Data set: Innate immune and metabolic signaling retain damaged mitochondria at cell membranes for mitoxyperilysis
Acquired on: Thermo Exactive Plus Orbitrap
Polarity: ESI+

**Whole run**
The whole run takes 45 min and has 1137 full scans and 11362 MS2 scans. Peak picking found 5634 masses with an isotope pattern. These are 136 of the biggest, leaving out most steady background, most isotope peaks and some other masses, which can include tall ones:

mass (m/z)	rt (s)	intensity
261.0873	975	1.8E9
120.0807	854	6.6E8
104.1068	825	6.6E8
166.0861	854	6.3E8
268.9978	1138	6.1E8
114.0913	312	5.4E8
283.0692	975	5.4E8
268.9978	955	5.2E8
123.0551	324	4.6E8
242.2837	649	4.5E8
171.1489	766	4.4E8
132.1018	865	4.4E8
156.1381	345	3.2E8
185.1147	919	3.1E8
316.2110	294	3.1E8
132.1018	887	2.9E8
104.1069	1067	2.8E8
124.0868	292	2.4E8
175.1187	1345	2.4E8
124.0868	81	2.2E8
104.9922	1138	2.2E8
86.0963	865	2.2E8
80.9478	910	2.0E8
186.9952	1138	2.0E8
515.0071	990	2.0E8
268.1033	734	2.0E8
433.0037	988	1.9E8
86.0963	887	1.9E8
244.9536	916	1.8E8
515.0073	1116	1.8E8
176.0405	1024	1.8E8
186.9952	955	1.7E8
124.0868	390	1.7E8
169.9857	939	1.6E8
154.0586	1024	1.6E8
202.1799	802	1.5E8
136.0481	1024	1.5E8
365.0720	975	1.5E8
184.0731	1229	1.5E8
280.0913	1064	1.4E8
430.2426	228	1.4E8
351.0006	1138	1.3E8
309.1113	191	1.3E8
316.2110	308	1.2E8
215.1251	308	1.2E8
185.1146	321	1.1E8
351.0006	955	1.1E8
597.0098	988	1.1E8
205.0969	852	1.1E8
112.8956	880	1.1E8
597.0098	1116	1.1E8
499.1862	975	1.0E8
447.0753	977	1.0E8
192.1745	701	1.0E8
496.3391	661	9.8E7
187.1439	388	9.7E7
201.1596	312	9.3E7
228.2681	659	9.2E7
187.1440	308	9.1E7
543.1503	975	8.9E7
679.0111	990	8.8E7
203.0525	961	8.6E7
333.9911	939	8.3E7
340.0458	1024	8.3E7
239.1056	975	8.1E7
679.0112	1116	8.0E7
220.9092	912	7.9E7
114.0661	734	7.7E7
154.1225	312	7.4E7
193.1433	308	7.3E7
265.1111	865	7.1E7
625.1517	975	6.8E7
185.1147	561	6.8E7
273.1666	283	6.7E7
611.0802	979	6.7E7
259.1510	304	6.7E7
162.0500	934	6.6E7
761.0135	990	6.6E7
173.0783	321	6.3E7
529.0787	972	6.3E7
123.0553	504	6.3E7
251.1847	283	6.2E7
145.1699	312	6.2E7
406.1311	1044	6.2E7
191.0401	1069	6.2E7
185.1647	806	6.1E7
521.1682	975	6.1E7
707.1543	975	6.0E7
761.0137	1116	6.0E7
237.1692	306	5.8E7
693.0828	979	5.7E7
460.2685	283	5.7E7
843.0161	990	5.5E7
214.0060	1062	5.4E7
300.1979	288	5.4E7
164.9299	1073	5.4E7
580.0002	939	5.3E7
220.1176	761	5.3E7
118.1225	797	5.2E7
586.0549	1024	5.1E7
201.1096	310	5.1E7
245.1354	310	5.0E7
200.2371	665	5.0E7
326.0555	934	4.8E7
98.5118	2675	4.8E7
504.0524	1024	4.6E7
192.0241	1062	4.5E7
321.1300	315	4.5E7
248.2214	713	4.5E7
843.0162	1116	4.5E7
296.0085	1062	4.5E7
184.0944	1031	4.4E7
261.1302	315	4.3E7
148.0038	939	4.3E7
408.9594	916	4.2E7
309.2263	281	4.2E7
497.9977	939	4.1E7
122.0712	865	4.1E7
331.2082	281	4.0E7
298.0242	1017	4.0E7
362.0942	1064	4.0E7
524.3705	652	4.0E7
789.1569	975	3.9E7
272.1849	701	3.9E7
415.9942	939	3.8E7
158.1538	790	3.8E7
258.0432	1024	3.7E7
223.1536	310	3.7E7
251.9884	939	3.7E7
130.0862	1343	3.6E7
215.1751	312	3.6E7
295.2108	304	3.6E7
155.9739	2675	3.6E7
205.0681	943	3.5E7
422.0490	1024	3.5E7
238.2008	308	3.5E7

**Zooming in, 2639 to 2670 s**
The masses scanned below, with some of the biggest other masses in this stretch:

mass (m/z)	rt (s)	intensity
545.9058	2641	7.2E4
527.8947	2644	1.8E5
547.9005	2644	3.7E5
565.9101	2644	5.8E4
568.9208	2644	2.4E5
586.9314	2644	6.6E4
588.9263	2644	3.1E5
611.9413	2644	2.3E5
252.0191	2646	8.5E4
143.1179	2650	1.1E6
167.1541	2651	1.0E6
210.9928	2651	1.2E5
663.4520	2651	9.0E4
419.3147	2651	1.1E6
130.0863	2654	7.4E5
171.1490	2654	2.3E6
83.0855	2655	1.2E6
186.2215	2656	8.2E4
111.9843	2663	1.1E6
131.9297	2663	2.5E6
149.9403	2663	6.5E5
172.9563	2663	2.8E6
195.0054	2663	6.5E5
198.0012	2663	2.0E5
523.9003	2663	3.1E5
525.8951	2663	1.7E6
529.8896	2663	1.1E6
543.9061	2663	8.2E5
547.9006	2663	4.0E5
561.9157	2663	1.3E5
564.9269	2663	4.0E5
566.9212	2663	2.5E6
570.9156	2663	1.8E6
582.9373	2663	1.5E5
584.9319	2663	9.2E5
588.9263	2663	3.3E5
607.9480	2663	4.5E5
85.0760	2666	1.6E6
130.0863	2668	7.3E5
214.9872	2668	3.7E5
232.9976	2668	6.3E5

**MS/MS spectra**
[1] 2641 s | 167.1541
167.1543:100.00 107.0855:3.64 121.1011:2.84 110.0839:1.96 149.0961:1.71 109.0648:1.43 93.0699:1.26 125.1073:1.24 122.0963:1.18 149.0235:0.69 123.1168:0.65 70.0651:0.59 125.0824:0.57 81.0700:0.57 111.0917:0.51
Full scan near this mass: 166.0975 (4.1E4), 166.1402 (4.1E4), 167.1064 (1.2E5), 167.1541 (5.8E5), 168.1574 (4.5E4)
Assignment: Ion formula C10H19N2+; adduct and structure open.
Annotated peaks:
70.0651 C4H8N+ (C6H11N lost)
81.0700 C6H9+ (C4H10N2 lost)
93.0699 C7H9+ (C3H10N2 lost)
107.0855 C8H11+ (C2H8N2 lost)
111.0917 C6H11N2+ (C4H8 lost)
121.1011 C9H13+ (CH6N2 lost)
122.0963 C8H12N+ (C2H7N lost)
123.1168 C9H15+ (CH4N2 lost)
125.1073 C7H13N2+ (C3H6 lost)
167.1543 C10H19N2+ precursor

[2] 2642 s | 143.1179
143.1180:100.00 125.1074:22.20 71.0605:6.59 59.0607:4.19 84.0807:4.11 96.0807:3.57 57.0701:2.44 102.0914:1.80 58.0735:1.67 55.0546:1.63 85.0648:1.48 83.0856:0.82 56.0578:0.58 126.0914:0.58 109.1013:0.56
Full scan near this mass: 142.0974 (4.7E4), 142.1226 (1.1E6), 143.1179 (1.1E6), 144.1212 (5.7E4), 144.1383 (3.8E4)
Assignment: Ion formula C7H15N2O+; adduct and structure open.
Annotated peaks:
55.0546 C4H7+ (C3H8N2O lost)
57.0701 C4H9+ (C3H6N2O lost)
59.0607 C2H7N2+ (C5H8O lost)
71.0605 C3H7N2+ (C4H8O lost)
84.0807 C5H10N+ (C2H5NO lost)
85.0648 C5H9O+ (C2H6N2 lost)
96.0807 C6H10N+ (CH5NO lost)
102.0914 C5H12NO+ (C2H3N lost)
125.1074 C7H13N2+ (H2O lost)
143.1180 C7H15N2O+ precursor

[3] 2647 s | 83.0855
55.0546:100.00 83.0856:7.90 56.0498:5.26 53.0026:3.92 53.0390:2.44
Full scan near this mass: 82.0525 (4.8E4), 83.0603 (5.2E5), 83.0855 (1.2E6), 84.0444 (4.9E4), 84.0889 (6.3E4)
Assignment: Ion formula C6H11+; adduct and structure open.
Annotated peaks:
55.0546 C4H7+ (C2H4 lost)
83.0856 C6H11+ precursor

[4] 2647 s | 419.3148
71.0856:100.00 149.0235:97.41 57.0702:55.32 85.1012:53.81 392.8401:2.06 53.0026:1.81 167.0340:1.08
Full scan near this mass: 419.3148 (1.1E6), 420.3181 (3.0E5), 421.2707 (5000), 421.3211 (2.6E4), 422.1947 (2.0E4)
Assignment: The ion is best explained as C26H43O4+.
Annotated peaks:
57.0702 C4H9+
71.0856 C5H11+
85.1012 C6H13+
149.0235 C8H5O3+

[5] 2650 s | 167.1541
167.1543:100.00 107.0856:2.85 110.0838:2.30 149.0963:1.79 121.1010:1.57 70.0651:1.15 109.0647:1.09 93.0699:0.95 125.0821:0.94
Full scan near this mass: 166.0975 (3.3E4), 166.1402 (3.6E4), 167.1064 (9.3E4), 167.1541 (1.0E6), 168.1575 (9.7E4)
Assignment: Ion formula C10H19N2+; adduct and structure open.
Annotated peaks:
70.0651 C4H8N+ (C6H11N lost)
93.0699 C7H9+ (C3H10N2 lost)
107.0856 C8H11+ (C2H8N2 lost)
121.1010 C9H13+ (CH6N2 lost)
167.1543 C10H19N2+ precursor

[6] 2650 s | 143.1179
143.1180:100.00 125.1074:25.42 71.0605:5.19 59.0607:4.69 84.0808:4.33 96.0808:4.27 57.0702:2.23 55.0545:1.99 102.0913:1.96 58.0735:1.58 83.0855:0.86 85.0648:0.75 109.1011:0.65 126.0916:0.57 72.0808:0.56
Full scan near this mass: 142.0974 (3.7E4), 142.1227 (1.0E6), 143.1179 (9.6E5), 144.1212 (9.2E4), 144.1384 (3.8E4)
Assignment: Ion formula C7H15N2O+; adduct and structure open.
Annotated peaks:
55.0545 C4H7+ (C3H8N2O lost)
57.0702 C4H9+ (C3H6N2O lost)
59.0607 C2H7N2+ (C5H8O lost)
71.0605 C3H7N2+ (C4H8O lost)
84.0808 C5H10N+ (C2H5NO lost)
96.0808 C6H10N+ (CH5NO lost)
102.0913 C5H12NO+ (C2H3N lost)
125.1074 C7H13N2+ (H2O lost)
143.1180 C7H15N2O+ precursor

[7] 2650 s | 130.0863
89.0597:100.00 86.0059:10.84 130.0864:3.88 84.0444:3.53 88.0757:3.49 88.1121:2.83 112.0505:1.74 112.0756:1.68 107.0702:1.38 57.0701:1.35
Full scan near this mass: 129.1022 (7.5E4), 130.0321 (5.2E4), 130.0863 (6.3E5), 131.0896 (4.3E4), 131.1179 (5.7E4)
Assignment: Ion formula C6H12NO2+; adduct and structure open.
Annotated peaks:
89.0597 C4H9O2+ (C2H3N lost)
130.0864 C6H12NO2+ precursor

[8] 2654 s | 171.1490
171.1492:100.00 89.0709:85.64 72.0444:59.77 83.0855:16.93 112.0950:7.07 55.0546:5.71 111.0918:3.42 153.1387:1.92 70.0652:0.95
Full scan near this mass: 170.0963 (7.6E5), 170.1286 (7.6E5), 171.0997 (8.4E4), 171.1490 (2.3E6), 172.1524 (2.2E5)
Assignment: Ion C9H19N2O+, likely [M+H]+ of C9H18N2O; structure open.
Annotated peaks:
55.0546 C4H7+
72.0444 C3H6NO+ (C6H13N lost)
83.0855 C6H11+ (C3H8N2O lost)
89.0709 C3H9N2O+ (C6H10 lost)
171.1492 C9H19N2O+ precursor
Ranked candidates for C9H18N2O [M+H]+:
28% 3-Cyclohexyl-1,1-dimethylurea, CN(C)C(=O)NC1CCCCC1
72% something else

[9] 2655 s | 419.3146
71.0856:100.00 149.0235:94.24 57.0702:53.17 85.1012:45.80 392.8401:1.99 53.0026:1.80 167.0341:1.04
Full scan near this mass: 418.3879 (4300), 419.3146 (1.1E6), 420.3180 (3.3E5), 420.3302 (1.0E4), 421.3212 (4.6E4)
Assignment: The ion is best explained as C26H43O4+.
Annotated peaks:
57.0702 C4H9+
71.0856 C5H11+
85.1012 C6H13+
149.0235 C8H5O3+

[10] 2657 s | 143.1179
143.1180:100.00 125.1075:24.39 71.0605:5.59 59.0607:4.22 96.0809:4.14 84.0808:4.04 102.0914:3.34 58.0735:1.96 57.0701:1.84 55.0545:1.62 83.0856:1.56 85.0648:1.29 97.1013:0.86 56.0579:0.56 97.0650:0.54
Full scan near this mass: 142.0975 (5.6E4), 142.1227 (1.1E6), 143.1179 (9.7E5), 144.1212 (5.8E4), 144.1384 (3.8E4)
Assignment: Ion formula C7H15N2O+; adduct and structure open.
Annotated peaks:
55.0545 C4H7+ (C3H8N2O lost)
57.0701 C4H9+ (C3H6N2O lost)
59.0607 C2H7N2+ (C5H8O lost)
71.0605 C3H7N2+ (C4H8O lost)
83.0856 C6H11+ (CH4N2O lost)
84.0808 C5H10N+ (C2H5NO lost)
85.0648 C5H9O+ (C2H6N2 lost)
96.0809 C6H10N+ (CH5NO lost)
102.0914 C5H12NO+ (C2H3N lost)
125.1075 C7H13N2+ (H2O lost)
143.1180 C7H15N2O+ precursor

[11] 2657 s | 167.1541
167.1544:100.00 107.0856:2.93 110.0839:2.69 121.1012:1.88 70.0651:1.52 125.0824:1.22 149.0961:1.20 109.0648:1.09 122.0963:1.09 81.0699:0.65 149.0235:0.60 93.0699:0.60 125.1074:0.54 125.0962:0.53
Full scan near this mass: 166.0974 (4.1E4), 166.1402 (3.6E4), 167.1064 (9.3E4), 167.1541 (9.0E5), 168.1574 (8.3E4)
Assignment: Ion formula C10H19N2+; adduct and structure open.
Annotated peaks:
70.0651 C4H8N+ (C6H11N lost)
81.0699 C6H9+ (C4H10N2 lost)
93.0699 C7H9+ (C3H10N2 lost)
107.0856 C8H11+ (C2H8N2 lost)
121.1012 C9H13+ (CH6N2 lost)
122.0963 C8H12N+ (C2H7N lost)
125.1074 C7H13N2+ (C3H6 lost)
167.1544 C10H19N2+ precursor

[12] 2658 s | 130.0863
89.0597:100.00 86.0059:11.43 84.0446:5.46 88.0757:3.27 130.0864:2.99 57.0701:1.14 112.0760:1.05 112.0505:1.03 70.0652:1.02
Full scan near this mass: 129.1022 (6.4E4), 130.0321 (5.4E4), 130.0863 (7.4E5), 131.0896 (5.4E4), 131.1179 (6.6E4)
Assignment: Ion formula C6H12NO2+; adduct and structure open.
Annotated peaks:
84.0446 C4H6NO+ (C2H6O lost)
89.0597 C4H9O2+ (C2H3N lost)
130.0864 C6H12NO2+ precursor

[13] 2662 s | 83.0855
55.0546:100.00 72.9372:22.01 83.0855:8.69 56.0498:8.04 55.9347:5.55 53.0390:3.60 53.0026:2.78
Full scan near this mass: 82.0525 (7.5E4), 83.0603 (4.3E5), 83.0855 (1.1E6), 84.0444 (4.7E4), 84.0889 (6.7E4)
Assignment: Ion formula C6H11+; adduct and structure open.
Annotated peaks:
55.0546 C4H7+ (C2H4 lost)
83.0855 C6H11+ precursor

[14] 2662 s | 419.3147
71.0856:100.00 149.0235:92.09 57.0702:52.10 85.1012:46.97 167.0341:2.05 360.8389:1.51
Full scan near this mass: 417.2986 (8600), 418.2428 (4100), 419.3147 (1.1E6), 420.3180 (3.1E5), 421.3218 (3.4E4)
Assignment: Formula only (level 4): ion C26H43O4+; adduct uncertain.
Annotated peaks:
57.0702 C4H9+
71.0856 C5H11+
85.1012 C6H13+
149.0235 C8H5O3+

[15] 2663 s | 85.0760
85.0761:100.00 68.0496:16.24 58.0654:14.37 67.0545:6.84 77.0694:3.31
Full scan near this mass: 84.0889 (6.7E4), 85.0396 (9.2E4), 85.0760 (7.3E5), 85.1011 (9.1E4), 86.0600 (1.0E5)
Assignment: Ion formula C4H9N2+; adduct and structure open.
Annotated peaks:
58.0654 C3H8N+ (HCN lost)
68.0496 C4H6N+ (NH3 lost)
85.0761 C4H9N2+ precursor
Ranked candidates for C4H8N2 [M+H]+:
6% 4-aminobutanenitrile, N#CCCCN
4% 2-methylpropane-1,3-diimine, CC(C=N)C=N
90% something else

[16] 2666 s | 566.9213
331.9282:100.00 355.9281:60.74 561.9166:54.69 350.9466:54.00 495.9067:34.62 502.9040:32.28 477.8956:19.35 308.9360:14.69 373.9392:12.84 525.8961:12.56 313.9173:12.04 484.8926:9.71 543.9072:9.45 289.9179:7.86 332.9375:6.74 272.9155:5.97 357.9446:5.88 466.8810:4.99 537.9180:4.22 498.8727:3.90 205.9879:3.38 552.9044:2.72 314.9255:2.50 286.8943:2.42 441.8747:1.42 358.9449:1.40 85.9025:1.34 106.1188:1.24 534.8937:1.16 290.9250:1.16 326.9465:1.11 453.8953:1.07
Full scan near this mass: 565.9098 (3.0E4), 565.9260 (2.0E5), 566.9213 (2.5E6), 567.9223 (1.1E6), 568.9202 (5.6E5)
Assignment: Likely inorganic or metal-containing ion.

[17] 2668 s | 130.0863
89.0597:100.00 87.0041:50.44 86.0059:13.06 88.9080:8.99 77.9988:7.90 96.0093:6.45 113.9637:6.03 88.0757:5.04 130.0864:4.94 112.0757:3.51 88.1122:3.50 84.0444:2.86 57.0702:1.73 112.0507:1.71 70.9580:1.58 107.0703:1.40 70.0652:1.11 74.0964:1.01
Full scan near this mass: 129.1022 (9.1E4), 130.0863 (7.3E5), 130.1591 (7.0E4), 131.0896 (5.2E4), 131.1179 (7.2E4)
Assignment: Ion formula C6H12NO2+; adduct and structure open.
Annotated peaks:
88.0757 C4H10NO+ (C2H2O lost)
89.0597 C4H9O2+ (C2H3N lost)
130.0864 C6H12NO2+ precursor

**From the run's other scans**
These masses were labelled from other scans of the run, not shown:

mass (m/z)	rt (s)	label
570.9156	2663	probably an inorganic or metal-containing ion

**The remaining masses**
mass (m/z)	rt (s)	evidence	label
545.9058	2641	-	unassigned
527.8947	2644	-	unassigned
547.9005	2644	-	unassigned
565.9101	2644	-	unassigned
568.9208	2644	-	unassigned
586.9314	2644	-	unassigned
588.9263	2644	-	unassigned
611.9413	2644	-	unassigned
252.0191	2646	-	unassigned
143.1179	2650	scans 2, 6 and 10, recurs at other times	C7H15N2O+ (perhaps background, or a peak's tail)
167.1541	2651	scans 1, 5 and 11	C10H19N2+
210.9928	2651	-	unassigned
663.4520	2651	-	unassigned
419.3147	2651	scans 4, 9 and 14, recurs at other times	C26H43O4+ (perhaps background, or a peak's tail)
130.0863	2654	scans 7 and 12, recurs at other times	C6H12NO2+ (perhaps background, or a peak's tail)
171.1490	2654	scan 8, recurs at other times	probably C9H18N2O [M+H]+ (perhaps background, or a peak's tail)
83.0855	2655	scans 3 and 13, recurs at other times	C6H11+ (perhaps background, or a peak's tail)
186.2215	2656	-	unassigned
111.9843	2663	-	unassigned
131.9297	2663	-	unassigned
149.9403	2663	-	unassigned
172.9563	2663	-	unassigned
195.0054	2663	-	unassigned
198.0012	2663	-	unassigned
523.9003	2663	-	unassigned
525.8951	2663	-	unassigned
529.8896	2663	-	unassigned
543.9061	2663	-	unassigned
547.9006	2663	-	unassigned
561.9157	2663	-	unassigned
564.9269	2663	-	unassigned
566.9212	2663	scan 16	probably an inorganic or metal-containing ion
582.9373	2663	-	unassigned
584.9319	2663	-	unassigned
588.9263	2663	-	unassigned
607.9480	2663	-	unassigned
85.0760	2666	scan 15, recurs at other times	C4H9N2+ (perhaps background, or a peak's tail)
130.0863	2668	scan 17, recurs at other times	C6H12NO2+ (perhaps background, or a peak's tail)
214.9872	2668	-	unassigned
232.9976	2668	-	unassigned